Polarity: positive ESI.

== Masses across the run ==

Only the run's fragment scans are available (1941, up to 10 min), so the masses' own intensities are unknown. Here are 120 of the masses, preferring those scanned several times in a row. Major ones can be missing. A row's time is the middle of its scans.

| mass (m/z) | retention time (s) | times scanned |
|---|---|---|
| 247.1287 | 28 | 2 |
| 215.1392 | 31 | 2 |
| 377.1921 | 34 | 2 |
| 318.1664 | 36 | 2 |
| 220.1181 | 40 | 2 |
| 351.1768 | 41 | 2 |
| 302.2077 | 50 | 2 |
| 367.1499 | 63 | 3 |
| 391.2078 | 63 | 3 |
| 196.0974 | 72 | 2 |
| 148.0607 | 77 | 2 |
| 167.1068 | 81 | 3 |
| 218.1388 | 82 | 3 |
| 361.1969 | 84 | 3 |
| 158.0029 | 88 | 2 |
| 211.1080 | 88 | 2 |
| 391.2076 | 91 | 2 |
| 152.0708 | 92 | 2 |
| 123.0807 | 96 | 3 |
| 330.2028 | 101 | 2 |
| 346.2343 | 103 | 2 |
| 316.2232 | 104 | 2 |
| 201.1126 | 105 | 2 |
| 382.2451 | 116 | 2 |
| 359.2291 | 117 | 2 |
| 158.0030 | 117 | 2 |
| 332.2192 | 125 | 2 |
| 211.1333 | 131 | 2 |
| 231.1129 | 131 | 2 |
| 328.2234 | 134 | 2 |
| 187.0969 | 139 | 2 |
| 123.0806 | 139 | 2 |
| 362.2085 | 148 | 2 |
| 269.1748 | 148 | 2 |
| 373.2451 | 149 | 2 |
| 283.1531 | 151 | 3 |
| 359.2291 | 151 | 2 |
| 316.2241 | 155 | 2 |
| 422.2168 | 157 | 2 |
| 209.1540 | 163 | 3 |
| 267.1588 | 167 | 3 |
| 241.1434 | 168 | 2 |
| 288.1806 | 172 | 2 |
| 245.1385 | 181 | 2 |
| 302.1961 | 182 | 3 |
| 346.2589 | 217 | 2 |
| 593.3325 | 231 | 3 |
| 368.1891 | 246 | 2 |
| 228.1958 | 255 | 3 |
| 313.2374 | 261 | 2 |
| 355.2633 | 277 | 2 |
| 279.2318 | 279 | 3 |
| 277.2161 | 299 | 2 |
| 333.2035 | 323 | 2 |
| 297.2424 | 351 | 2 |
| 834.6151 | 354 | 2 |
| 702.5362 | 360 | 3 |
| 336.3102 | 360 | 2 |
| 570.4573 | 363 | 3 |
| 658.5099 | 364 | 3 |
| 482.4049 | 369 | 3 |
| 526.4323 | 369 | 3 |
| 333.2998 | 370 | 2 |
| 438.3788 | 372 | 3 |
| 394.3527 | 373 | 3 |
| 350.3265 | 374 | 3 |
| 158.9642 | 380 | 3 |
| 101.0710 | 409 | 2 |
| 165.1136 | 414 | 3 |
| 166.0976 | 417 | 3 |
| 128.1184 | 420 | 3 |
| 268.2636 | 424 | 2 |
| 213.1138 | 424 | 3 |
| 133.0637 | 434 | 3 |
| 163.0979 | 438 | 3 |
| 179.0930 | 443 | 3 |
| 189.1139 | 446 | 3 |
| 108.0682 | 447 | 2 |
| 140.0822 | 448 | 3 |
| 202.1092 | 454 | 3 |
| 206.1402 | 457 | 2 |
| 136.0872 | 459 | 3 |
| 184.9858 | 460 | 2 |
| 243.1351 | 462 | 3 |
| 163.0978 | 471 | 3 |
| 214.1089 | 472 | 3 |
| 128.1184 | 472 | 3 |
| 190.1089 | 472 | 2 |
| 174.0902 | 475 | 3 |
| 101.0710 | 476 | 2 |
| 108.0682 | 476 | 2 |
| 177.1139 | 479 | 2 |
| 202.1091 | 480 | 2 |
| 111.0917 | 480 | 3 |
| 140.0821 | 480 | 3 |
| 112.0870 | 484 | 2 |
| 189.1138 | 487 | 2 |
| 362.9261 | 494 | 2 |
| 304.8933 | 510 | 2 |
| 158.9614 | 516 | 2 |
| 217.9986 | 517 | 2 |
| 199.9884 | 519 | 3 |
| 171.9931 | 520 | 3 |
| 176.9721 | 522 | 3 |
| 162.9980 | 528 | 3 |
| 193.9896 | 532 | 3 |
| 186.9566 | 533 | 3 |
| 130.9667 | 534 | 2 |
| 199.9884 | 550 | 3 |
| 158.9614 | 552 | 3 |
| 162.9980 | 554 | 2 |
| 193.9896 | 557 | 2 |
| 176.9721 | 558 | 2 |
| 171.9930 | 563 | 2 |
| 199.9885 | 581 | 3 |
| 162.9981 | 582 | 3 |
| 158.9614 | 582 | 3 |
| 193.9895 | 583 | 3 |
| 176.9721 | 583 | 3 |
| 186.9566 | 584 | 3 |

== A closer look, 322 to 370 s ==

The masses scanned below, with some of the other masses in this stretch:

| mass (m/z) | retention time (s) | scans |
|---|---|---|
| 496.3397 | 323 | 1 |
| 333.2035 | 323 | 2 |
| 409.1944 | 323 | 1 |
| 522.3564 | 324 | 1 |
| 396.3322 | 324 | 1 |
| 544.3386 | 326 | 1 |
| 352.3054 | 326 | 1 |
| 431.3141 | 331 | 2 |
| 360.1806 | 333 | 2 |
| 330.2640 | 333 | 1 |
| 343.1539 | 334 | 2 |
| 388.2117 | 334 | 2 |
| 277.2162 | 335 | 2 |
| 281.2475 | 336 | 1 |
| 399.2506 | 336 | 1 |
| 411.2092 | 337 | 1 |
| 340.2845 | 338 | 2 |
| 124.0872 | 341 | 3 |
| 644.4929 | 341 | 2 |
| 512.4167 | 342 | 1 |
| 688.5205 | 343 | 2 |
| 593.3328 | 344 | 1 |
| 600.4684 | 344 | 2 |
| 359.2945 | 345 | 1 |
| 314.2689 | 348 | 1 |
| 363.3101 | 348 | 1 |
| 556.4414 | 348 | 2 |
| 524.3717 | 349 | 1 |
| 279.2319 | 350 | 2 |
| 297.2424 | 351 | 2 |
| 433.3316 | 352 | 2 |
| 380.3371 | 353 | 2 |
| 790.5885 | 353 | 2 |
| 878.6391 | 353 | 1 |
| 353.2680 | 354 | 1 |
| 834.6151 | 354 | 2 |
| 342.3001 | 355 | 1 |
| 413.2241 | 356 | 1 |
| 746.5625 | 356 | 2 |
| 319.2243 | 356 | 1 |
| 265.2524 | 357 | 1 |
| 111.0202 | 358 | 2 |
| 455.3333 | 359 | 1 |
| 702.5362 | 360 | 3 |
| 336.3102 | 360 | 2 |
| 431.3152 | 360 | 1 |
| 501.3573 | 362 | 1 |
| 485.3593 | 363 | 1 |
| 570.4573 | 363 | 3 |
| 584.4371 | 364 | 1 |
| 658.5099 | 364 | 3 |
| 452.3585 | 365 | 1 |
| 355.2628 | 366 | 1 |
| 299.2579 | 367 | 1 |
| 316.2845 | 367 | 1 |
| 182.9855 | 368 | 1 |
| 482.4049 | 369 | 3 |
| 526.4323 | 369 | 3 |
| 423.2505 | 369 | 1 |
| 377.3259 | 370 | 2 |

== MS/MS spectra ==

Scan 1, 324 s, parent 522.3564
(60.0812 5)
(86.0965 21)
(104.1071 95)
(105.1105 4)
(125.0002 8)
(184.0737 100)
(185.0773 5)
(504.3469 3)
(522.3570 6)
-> lysophosphatidylcholine; LPC 18:1; C26H52NO7P; [M+H]+. Double-bond position and branching are not determined.
Peak assignments:
- 60.0812 C3H10N+
- 86.0965 C5H12N+
- 104.1071 C5H14NO+
- 125.0002 C2H6O4P+
- 184.0737 C5H15NO4P+
- 522.3570 C26H53NO7P+ (precursor)

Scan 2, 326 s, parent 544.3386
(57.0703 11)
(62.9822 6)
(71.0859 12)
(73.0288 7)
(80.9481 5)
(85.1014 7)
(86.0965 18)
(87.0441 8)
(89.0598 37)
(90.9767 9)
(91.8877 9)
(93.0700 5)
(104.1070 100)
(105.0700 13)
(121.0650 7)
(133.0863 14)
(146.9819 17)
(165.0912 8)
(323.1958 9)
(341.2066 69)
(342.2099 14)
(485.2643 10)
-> Comes out with scan 1, and the two masses fit one molecule, C26H52NO7P, as [M+H]+ there and [M+Na]+ here. A weak lead: LPC 18:1, C26H52NO7P, [M+Na]+. (p = 0.58).
Peak assignments:
- 57.0703 C4H9+
- 71.0859 C5H11+
- 73.0288 C3H5O2+
- 85.1014 C6H13+
- 86.0965 C5H12N+
- 87.0441 C4H7O2+
- 93.0700 C7H9+
- 104.1070 C5H14NO+
- 105.0700 C8H9+
- 121.0650 C8H9O+
- 146.9819 C2H5NaO4P+
- 165.0912 C10H13O2+
- 485.2643 C23H43NaO7P+ loss of C3H9N

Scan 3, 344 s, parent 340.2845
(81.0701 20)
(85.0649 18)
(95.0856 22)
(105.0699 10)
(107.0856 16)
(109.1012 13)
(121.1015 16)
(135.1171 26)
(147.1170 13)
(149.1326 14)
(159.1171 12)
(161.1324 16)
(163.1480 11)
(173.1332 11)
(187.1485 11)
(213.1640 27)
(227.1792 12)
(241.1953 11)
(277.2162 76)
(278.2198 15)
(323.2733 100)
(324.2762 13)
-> Ion formula C20H38NO3+; adduct and structure open. (p = 0.93).
Peak assignments:
- 81.0701 C6H9+
- 85.0649 C5H9O+
- 95.0856 C7H11+
- 105.0699 C8H9+
- 107.0856 C8H11+
- 109.1012 C8H13+
- 121.1015 C9H13+
- 135.1171 C10H15+
- 147.1170 C11H15+
- 149.1326 C11H17+
- 159.1171 C12H15+
- 161.1324 C12H17+
- 163.1480 C12H19+
- 173.1332 C13H17+
- 187.1485 C14H19+
- 227.1792 C17H23+
- 241.1953 C18H25+
- 277.2162 C18H29O2+

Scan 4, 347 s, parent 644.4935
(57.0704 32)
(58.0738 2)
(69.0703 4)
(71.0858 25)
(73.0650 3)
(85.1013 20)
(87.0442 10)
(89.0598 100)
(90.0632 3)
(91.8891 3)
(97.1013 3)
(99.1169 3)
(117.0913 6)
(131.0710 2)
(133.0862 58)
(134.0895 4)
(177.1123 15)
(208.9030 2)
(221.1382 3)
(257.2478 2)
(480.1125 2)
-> [M+NH4]+ of C32H66O11; a weak lead is CCCCCCCCCCCCOCCOCCOCCOCCOCCOCCOCCOCCOCCOCCO or something close to it. (p = 0.54). Likely class: Organooxygen compounds.
Peak assignments:
- 57.0704 C4H9+
- 69.0703 C5H9+
- 71.0858 C5H11+
- 85.1013 C6H13+
- 87.0442 C4H7O2+
- 89.0598 C4H9O2+
- 117.0913 C6H13O2+
- 133.0862 C6H13O3+
- 177.1123 C8H17O4+

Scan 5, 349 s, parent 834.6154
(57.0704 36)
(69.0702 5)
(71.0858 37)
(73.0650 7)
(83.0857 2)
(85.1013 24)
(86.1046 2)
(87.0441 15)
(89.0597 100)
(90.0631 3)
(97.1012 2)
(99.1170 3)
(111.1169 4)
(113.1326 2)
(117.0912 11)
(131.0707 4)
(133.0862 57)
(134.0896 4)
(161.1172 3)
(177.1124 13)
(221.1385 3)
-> Likely formula C41H84O15 ([M+NH4]+, ion C41H88NO15+). (p = 0.83). Likely class: Organooxygen compounds.
Peak assignments:
- 57.0704 C4H9+
- 69.0702 C5H9+
- 71.0858 C5H11+
- 73.0650 C4H9O+
- 85.1013 C6H13+
- 87.0441 C4H7O2+
- 89.0597 C4H9O2+
- 117.0912 C6H13O2+
- 133.0862 C6H13O3+
- 177.1124 C8H17O4+
Structure candidates for C41H84O15 [M+NH4]+, most likely first:
- CCCCCCCCCCCCCOCCOCCOCCOCCOCCOCCOCCOCCOCCOCCOCCOCCOCCOCCO 0.28
- CC(C)CCCCCCCCCCOCCOCCOCCOCCOCCOCCOCCOCCOCCOCCOCCOCCOCCOCCO 0.06
- not listed 0.66

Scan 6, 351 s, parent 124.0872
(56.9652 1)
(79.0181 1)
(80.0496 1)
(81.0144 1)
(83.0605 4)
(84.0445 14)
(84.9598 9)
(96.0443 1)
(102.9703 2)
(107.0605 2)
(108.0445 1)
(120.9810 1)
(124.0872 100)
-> Best ion formula, uncertain: C6H10N3+. Possibly formed in the source.

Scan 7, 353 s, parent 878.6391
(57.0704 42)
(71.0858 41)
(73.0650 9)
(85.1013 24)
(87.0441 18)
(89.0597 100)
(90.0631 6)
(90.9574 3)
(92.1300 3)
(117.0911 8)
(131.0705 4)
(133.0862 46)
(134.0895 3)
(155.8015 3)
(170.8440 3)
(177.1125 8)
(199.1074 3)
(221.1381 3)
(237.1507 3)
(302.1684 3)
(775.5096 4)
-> [M+NH4]+ of C43H88O16; a weak lead is CCCCCCCCCCCCCOCCOCCOCCOCCOCCOCCOCCOCCOCCOCCOCCOCCOCCOCCOCCO or something close to it. (p = 0.51). Likely class: Organooxygen compounds.
Peak assignments:
- 57.0704 C4H9+
- 71.0858 C5H11+
- 73.0650 C4H9O+
- 85.1013 C6H13+
- 87.0441 C4H7O2+
- 89.0597 C4H9O2+
- 117.0911 C6H13O2+
- 131.0705 C6H11O3+
- 133.0862 C6H13O3+
- 177.1125 C8H17O4+
Structure candidates for C43H88O16 [M+NH4]+, most likely first:
- CCCCCCCCCCCCCOCCOCCOCCOCCOCCOCCOCCOCCOCCOCCOCCOCCOCCOCCOCCO 0.28
- CC(C)CCCCCCCCCCOCCOCCOCCOCCOCCOCCOCCOCCOCCOCCOCCOCCOCCOCCOCCO 0.07
- not listed 0.65

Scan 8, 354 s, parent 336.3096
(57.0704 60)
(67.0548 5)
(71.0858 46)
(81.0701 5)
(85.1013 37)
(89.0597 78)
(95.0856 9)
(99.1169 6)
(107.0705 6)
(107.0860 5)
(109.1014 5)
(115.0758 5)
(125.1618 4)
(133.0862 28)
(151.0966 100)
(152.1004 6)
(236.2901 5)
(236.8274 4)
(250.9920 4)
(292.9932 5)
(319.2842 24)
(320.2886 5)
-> [M+NH4]+ of C18H38O4; probably Triethylene Glycol Monododecyl Ether, CCCCCCCCCCCCOCCOCCOCCO or a near isomer. (p = 0.78). Likely class: Organooxygen compounds.
Peak assignments:
- 57.0704 C4H9+
- 67.0548 C5H7+
- 71.0858 C5H11+
- 81.0701 C6H9+
- 85.1013 C6H13+
- 95.0856 C7H11+
- 99.1169 C7H15+
- 107.0705 C4H11O3+
- 107.0860 C8H11+
- 109.1014 C8H13+
- 115.0758 C6H11O2+
- 151.0966 C6H15O4+
- 319.2842 C18H39O4+ loss of NH3

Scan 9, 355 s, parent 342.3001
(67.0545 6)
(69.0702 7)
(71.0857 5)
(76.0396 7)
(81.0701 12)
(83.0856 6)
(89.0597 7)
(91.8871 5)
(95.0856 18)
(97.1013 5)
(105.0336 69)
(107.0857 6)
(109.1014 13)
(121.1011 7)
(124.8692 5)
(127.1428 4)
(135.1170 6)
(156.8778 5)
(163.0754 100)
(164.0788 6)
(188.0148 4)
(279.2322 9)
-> Best ion formula, uncertain: C20H40NO3+. (p = 0.62).
Peak assignments:
- 67.0545 C5H7+
- 69.0702 C5H9+
- 71.0857 C5H11+
- 76.0396 C2H6NO2+
- 81.0701 C6H9+
- 83.0856 C6H11+
- 95.0856 C7H11+
- 97.1013 C7H13+
- 105.0336 C7H5O+
- 107.0857 C8H11+
- 109.1014 C8H13+
- 121.1011 C9H13+
- 135.1170 C10H15+
- 279.2322 C18H31O2+

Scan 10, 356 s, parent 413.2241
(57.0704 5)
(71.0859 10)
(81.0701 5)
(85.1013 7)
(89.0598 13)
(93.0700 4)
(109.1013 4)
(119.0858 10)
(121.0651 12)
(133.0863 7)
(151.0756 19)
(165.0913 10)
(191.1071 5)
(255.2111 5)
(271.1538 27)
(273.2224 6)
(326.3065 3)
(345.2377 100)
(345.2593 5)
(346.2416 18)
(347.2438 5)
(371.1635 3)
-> Fragments with one fitting formula: 133.0863 C6H13O3+, 121.0651 C8H9O+, 119.0858 C9H11+, 89.0598 C4H9O2+, 85.1013 C6H13+, 71.0859 C5H11+.

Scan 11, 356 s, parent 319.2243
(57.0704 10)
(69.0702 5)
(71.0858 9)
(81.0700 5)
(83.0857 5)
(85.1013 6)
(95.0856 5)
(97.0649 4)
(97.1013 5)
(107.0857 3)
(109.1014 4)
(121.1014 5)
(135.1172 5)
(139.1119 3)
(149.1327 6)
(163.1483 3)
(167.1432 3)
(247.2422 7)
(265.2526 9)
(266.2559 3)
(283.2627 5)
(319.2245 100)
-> Best ion formula, uncertain: C18H32NaO3+. (p = 0.50).
Peak assignments:
- 57.0704 C4H9+
- 69.0702 C5H9+
- 71.0858 C5H11+
- 81.0700 C6H9+
- 83.0857 C6H11+
- 85.1013 C6H13+
- 95.0856 C7H11+
- 97.0649 C6H9O+
- 97.1013 C7H13+
- 107.0857 C8H11+
- 109.1014 C8H13+
- 121.1014 C9H13+
- 135.1172 C10H15+
- 139.1119 C9H15O+
- 149.1327 C11H17+
- 163.1483 C12H19+
- 167.1432 C11H19O+
- 319.2245 C18H32NaO3+ (precursor)

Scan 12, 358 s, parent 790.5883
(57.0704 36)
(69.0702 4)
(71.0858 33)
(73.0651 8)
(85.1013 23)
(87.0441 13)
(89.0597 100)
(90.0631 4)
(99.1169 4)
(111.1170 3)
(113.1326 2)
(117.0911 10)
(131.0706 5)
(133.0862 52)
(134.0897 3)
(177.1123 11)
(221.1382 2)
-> Likely formula C39H80O14 ([M+NH4]+, ion C39H84NO14+). (p = 0.90). Likely class: Organooxygen compounds.
Peak assignments:
- 57.0704 C4H9+
- 71.0858 C5H11+
- 73.0651 C4H9O+
- 85.1013 C6H13+
- 87.0441 C4H7O2+
- 89.0597 C4H9O2+
- 117.0911 C6H13O2+
- 131.0706 C6H11O3+
- 133.0862 C6H13O3+
- 177.1123 C8H17O4+
Structure candidates for C39H80O14 [M+NH4]+, most likely first:
- CCCCCCCCCCCCCOCCOCCOCCOCCOCCOCCOCCOCCOCCOCCOCCOCCOCCO 0.26
- CC(C)CCCCCCCCCCOCCOCCOCCOCCOCCOCCOCCOCCOCCOCCOCCOCCOCCO 0.05
- not listed 0.69

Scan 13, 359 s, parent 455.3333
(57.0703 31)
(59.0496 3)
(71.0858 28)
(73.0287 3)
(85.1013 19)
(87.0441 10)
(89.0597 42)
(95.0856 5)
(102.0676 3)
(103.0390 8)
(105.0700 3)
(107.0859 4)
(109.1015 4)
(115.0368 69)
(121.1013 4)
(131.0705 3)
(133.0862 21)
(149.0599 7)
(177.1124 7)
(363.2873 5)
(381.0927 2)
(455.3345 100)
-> Fragments with one fitting formula: 133.0862 C6H13O3+, 121.1013 C9H13+, 109.1015 C8H13+, 107.0859 C8H11+, 103.0390 C4H7O3+, 95.0856 C7H11+, 89.0597 C4H9O2+, 87.0441 C4H7O2+, 85.1013 C6H13+, 71.0858 C5H11+, 57.0703 C4H9+. Often a marker: 133.0862 (polyethylene glycol unit), 89.0597 (polyethylene glycol unit); isomers are possible.

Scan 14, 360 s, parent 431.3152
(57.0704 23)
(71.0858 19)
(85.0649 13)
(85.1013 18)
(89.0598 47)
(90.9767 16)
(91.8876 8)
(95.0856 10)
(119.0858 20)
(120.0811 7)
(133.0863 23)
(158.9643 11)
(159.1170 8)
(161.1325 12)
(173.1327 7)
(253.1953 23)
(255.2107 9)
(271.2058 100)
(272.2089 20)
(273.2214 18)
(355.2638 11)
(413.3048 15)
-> Likely formula C27H42O4 ([M+H]+, ion C27H43O4+). (p = 0.90). Likely class: Steroids and steroid derivatives.
Peak assignments:
- 57.0704 C4H9+
- 71.0858 C5H11+
- 85.0649 C5H9O+
- 85.1013 C6H13+
- 95.0856 C7H11+
- 119.0858 C9H11+
- 159.1170 C12H15+
- 161.1325 C12H17+
- 173.1327 C13H17+
- 253.1953 C19H25+
- 255.2107 C19H27+
- 271.2058 C19H27O+
- 273.2214 C19H29O+
- 355.2638 C24H35O2+ loss of C3H8O2
- 413.3048 C27H41O3+ loss of H2O
Structure candidates for C27H42O4 [M+H]+, most likely first:
- 1beta-Hydroxycrabbogenin, C=C1CCC2(OC1)OC1CC3C4CCC5CC(O)CC(O)C5(C)C4CCC3(C)C1C2C 0.09
- CC1C2C(CC3C4CCC5CC(O)CCC5(C)C4C=CC32C)OC12CCC(C)(O)CO2 0.05
- C=C1COC2(OC3CC4C5CCC6CC(O)CCC6(C)C5CCC4(C)C3C2C)C(O)C1 (in silico) 0.04
- Nuatigenin, CC1C2C(CC3C4CC=C5CC(O)CCC5(C)C4CCC32C)OC12CCC(C)(CO)O2 0.03
- not listed 0.79

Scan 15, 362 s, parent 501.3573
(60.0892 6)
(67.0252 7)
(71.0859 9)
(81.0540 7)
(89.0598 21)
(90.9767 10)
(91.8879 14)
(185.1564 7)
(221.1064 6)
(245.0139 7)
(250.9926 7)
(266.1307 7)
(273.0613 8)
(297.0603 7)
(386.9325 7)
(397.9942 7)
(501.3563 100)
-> Best ion formula, uncertain: C31H49O5+. A better scan would help confirm this.

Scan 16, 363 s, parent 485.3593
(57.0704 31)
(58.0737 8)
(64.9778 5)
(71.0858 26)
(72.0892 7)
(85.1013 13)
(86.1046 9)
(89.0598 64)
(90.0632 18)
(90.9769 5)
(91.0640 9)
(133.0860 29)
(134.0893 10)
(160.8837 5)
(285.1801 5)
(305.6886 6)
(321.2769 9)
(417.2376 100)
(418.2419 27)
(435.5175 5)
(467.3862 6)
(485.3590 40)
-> Likely formula C29H50O4 ([M+Na]+, ion C29H50NaO4+). This ion alone may not settle the call. (p = 0.82).
Peak assignments:
- 57.0704 C4H9+
- 71.0858 C5H11+
- 85.1013 C6H13+
- 321.2769 C19H38NaO2+
- 485.3590 C29H50NaO4+ (precursor)

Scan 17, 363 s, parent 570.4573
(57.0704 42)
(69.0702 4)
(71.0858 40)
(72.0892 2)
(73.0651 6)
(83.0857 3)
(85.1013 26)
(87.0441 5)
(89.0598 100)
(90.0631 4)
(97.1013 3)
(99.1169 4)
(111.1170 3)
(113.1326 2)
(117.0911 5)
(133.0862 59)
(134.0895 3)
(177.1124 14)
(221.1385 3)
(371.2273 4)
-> [M+NH4]+ of C29H60O9; a weak lead is CCCCCCCCCCCCCOCCOCCOCCOCCOCCOCCOCCOCCO or something close to it. (p = 0.52). Likely class: Organooxygen compounds.
Peak assignments:
- 57.0704 C4H9+
- 69.0702 C5H9+
- 71.0858 C5H11+
- 73.0651 C4H9O+
- 85.1013 C6H13+
- 87.0441 C4H7O2+
- 89.0598 C4H9O2+
- 117.0911 C6H13O2+
- 133.0862 C6H13O3+
- 177.1124 C8H17O4+
Structure candidates for C29H60O9 [M+NH4]+, most likely first:
- CCCCCCCCCCCCCOCCOCCOCCOCCOCCOCCOCCOCCO 0.41
- CC(C)CCCCCCCCCCOCCOCCOCCOCCOCCOCCOCCOCCO 0.10
- not listed 0.49

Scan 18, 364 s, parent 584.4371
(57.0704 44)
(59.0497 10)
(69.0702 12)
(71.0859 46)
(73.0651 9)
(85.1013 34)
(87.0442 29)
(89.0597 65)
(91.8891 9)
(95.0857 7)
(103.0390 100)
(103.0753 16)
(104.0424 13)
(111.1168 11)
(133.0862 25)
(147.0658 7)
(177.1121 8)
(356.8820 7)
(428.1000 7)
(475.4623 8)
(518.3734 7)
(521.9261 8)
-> Likely formula C29H58O10 ([M+NH4]+, ion C29H62NO10+). (p = 0.95). Likely class: Carboxylic acids and derivatives.
Peak assignments:
- 57.0704 C4H9+
- 59.0497 C3H7O+
- 69.0702 C5H9+
- 71.0859 C5H11+
- 73.0651 C4H9O+
- 85.1013 C6H13+
- 87.0442 C4H7O2+
- 89.0597 C4H9O2+
- 95.0857 C7H11+
- 103.0390 C4H7O3+
- 103.0753 C5H11O2+
- 111.1168 C8H15+
- 133.0862 C6H13O3+
- 147.0658 C6H11O4+
- 177.1121 C8H17O4+
Structure candidates for C29H58O10 [M+NH4]+, most likely first:
- CCCCCCCCCCCCCOCCOCCOCCOCCOCCOCCOCCOCC(=O)O 0.50
- not listed 0.50

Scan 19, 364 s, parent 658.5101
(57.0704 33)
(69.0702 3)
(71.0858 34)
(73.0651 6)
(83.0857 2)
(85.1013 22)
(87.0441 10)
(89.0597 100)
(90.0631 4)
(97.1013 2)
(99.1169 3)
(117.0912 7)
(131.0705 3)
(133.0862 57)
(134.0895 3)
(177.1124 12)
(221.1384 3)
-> [M+NH4]+ of C33H68O11; a weak lead is C13-Alcohol-10-ethoxylate, CCCCCCCCCCCCCOCCOCCOCCOCCOCCOCCOCCOCCOCCOCCO or something close to it. (p = 0.52). Likely class: Organooxygen compounds.
Peak assignments:
- 57.0704 C4H9+
- 71.0858 C5H11+
- 73.0651 C4H9O+
- 85.1013 C6H13+
- 87.0441 C4H7O2+
- 89.0597 C4H9O2+
- 117.0912 C6H13O2+
- 133.0862 C6H13O3+
- 177.1124 C8H17O4+
Structure candidates for C33H68O11 [M+NH4]+, most likely first:
- C13-Alcohol-10-ethoxylate, CCCCCCCCCCCCCOCCOCCOCCOCCOCCOCCOCCOCCOCCOCCO 0.38
- CC(C)CCCCCCCCCCOCCOCCOCCOCCOCCOCCOCCOCCOCCOCCO 0.04
- not listed 0.58

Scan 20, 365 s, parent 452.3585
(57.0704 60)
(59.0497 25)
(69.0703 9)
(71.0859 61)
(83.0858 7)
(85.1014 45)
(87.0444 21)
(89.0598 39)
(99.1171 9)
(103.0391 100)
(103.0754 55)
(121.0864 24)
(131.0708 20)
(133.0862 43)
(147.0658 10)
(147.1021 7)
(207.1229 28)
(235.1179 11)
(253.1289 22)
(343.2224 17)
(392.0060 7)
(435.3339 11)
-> Likely formula C23H46O7 ([M+NH4]+, ion C23H50NO7+). (p = 0.98). Likely class: Carboxylic acids and derivatives.
Peak assignments:
- 57.0704 C4H9+
- 59.0497 C3H7O+
- 69.0703 C5H9+
- 71.0859 C5H11+
- 83.0858 C6H11+
- 85.1014 C6H13+
- 87.0444 C4H7O2+
- 89.0598 C4H9O2+
- 99.1171 C7H15+
- 103.0391 C4H7O3+
- 103.0754 C5H11O2+
- 121.0864 C5H13O3+
- 131.0708 C6H11O3+
- 133.0862 C6H13O3+
- 147.0658 C6H11O4+
- 147.1021 C7H15O3+
- 207.1229 C9H19O5+
- 235.1179 C10H19O6+
- 253.1289 C10H21O7+
- 435.3339 C23H47O7+ loss of NH3

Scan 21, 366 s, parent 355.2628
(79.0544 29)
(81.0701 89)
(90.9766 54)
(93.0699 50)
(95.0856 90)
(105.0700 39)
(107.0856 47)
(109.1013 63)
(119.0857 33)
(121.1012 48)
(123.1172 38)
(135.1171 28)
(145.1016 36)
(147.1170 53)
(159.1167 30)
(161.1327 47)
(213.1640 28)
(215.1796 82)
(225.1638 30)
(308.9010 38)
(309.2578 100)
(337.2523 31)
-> Ion formula C24H35O2+; adduct and structure open. (p = 0.99).
Peak assignments:
- 79.0544 C6H7+
- 81.0701 C6H9+
- 93.0699 C7H9+
- 95.0856 C7H11+
- 105.0700 C8H9+
- 107.0856 C8H11+
- 109.1013 C8H13+
- 119.0857 C9H11+
- 121.1012 C9H13+
- 123.1172 C9H15+
- 135.1171 C10H15+
- 145.1016 C11H13+
- 147.1170 C11H15+
- 159.1167 C12H15+
- 161.1327 C12H17+
- 213.1640 C16H21+
- 215.1796 C16H23+
- 225.1638 C17H21+
- 309.2578 C23H33+ loss of CH2O2
- 337.2523 C24H33O+ loss of H2O

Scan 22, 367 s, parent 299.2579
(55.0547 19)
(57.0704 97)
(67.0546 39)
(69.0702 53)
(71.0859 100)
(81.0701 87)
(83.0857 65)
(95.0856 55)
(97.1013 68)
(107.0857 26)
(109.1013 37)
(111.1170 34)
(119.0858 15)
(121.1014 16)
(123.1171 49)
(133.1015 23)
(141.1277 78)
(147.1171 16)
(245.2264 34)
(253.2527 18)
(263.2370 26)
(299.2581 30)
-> Ion formula C18H35O3+; adduct and structure open. (p = 1.00). Likely class: Fatty Acyls.
Peak assignments:
- 55.0547 C4H7+
- 57.0704 C4H9+
- 67.0546 C5H7+
- 69.0702 C5H9+
- 71.0859 C5H11+
- 81.0701 C6H9+
- 83.0857 C6H11+
- 95.0856 C7H11+
- 97.1013 C7H13+
- 107.0857 C8H11+
- 109.1013 C8H13+
- 111.1170 C8H15+
- 119.0858 C9H11+
- 121.1014 C9H13+
- 123.1171 C9H15+
- 133.1015 C10H13+
- 141.1277 C9H17O+
- 147.1171 C11H15+
- 245.2264 C18H29+ loss of 3 H2O
- 253.2527 C17H33O+ loss of CH2O2
- 263.2370 C18H31O+ loss of 2 H2O
- 299.2581 C18H35O3+ (precursor)

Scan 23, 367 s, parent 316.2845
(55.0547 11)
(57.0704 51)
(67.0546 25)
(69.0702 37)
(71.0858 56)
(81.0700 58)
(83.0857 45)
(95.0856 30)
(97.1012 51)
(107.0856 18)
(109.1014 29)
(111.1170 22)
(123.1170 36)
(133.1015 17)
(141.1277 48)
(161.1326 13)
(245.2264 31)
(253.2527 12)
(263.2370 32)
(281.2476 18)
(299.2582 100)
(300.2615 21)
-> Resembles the [M+NH4]+ spectrum of Neodihydroprotolichesterinic acid (CC1C(=O)OC(CCCCCCCCCC(C)(C)C)C1C(=O)O, m/z 344.2795); the precursor differs by -CO. (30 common, 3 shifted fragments) Formula C18H34O3, [M+NH4]+. The link is tentative.
Peak assignments:
- 55.0547 C4H7+
- 57.0704 C4H9+
- 67.0546 C5H7+
- 69.0702 C5H9+
- 71.0858 C5H11+
- 81.0700 C6H9+
- 83.0857 C6H11+
- 95.0856 C7H11+
- 97.1012 C7H13+
- 107.0856 C8H11+
- 109.1014 C8H13+
- 111.1170 C8H15+
- 123.1170 C9H15+
- 133.1015 C10H13+
- 161.1326 C12H17+
- 245.2264 C18H29+
- 253.2527 C17H33O+ loss of CH5NO2
- 263.2370 C18H31O+ loss of 2 H2O + NH3
- 281.2476 C18H33O2+ loss of H2O + NH3
- 299.2582 C18H35O3+ loss of NH3

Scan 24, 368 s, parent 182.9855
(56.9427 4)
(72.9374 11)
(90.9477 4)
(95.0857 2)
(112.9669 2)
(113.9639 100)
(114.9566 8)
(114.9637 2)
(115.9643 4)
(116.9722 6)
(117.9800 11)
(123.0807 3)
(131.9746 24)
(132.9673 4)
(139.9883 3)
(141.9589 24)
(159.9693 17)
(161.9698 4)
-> Likely inorganic or metal-containing ion. (p = 0.80)

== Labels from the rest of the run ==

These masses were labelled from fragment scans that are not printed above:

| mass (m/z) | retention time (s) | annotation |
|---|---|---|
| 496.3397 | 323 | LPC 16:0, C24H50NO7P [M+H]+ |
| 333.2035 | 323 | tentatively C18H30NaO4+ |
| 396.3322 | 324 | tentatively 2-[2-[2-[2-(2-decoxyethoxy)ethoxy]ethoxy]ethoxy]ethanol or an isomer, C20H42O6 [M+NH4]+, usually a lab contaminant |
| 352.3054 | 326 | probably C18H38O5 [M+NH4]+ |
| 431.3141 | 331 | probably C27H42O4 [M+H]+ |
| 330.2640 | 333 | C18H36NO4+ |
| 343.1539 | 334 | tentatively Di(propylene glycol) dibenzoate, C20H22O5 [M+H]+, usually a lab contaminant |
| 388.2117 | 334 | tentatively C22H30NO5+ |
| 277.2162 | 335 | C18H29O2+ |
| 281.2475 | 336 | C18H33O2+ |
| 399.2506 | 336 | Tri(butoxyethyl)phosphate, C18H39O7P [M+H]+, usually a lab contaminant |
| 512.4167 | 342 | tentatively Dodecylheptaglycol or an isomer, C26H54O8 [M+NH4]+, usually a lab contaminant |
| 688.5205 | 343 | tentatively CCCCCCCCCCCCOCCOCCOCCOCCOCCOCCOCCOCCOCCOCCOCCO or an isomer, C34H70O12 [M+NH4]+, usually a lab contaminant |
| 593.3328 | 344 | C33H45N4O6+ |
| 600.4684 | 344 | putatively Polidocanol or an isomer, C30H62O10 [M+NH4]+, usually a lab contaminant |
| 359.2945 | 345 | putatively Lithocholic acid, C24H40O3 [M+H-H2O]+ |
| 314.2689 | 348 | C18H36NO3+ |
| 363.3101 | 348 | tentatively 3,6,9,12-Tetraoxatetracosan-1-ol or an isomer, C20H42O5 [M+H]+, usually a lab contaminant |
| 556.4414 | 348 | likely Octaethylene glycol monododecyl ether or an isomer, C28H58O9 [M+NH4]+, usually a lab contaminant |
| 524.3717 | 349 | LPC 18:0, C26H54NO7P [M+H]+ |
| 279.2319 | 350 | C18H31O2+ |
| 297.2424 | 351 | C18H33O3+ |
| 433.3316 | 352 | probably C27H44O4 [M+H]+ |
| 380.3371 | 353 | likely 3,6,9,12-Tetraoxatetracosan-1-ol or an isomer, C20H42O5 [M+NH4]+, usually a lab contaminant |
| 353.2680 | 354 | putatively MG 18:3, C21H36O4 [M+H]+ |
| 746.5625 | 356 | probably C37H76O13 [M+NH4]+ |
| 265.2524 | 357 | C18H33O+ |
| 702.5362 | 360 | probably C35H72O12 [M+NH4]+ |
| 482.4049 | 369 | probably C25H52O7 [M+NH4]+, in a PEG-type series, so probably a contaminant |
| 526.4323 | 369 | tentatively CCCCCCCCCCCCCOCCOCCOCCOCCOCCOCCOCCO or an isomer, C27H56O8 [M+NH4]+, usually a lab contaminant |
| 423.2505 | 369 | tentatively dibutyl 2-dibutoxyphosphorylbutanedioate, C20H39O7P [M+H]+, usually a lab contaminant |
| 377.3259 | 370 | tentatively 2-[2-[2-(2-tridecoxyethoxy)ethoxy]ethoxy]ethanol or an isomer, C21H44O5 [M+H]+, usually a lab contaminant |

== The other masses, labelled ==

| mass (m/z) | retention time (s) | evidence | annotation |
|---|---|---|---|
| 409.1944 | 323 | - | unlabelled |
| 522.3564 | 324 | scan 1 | LPC 18:1, C26H52NO7P [M+H]+ |
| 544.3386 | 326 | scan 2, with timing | probably [M+Na]+ of the molecule that gives 522.3564 (LPC 18:1) |
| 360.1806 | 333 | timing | probably [M+NH4]+ of the molecule that gives 343.1539 (tentatively Di(propylene glycol) dibenzoate), usually a lab contaminant |
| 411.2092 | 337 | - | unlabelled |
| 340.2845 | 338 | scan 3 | C20H38NO3+ |
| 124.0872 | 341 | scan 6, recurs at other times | tentatively C6H10N3+ (perhaps background, or a peak's tail) |
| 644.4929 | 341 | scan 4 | tentatively CCCCCCCCCCCCOCCOCCOCCOCCOCCOCCOCCOCCOCCOCCO or an isomer, C32H66O11 [M+NH4]+, usually a lab contaminant |
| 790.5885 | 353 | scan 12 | probably C39H80O14 [M+NH4]+ |
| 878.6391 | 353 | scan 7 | tentatively CCCCCCCCCCCCCOCCOCCOCCOCCOCCOCCOCCOCCOCCOCCOCCOCCOCCOCCOCCO or an isomer, C43H88O16 [M+NH4]+, usually a lab contaminant |
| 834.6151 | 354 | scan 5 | probably C41H84O15 [M+NH4]+ |
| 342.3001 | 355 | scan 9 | tentatively C20H40NO3+ |
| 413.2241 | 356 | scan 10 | unlabelled |
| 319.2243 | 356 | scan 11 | tentatively C18H32NaO3+ |
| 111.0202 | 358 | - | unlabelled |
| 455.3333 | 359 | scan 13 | unlabelled |
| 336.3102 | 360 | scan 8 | likely Triethylene Glycol Monododecyl Ether or an isomer, C18H38O4 [M+NH4]+, usually a lab contaminant |
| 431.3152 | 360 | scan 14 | probably C27H42O4 [M+H]+ |
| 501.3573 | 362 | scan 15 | tentatively C31H49O5+ |
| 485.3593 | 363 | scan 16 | probably C29H50O4 [M+Na]+ |
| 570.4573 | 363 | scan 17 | tentatively CCCCCCCCCCCCCOCCOCCOCCOCCOCCOCCOCCOCCO or an isomer, C29H60O9 [M+NH4]+, usually a lab contaminant |
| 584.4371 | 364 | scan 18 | probably C29H58O10 [M+NH4]+ |
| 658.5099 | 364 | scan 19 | tentatively C13-Alcohol-10-ethoxylate or an isomer, C33H68O11 [M+NH4]+, usually a lab contaminant |
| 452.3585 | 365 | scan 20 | probably C23H46O7 [M+NH4]+ |
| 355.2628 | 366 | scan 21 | C24H35O2+ |
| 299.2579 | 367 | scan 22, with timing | probably [M+H]+ of the molecule that gives 316.2845 (C18H34O3) |
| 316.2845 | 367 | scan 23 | probably C18H34O3 [M+NH4]+ |
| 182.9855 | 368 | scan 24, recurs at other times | probably an inorganic or metal-containing ion (perhaps background, or a peak's tail) |

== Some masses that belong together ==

- At 324 s, 2 masses probably come from one molecule, LPC 18:1 (C26H52NO7P): 522.3564 [M+H]+ and 544.3386 [M+Na]+.
- At 334 s, 2 masses probably come from one molecule, tentatively Di(propylene glycol) dibenzoate (C20H22O5), usually a lab contaminant: 343.1539 [M+H]+ and 360.1806 [M+NH4]+.
- At 367 s, 2 masses probably come from one molecule, C18H34O3: 316.2845 [M+NH4]+ and 299.2579 [M+H]+.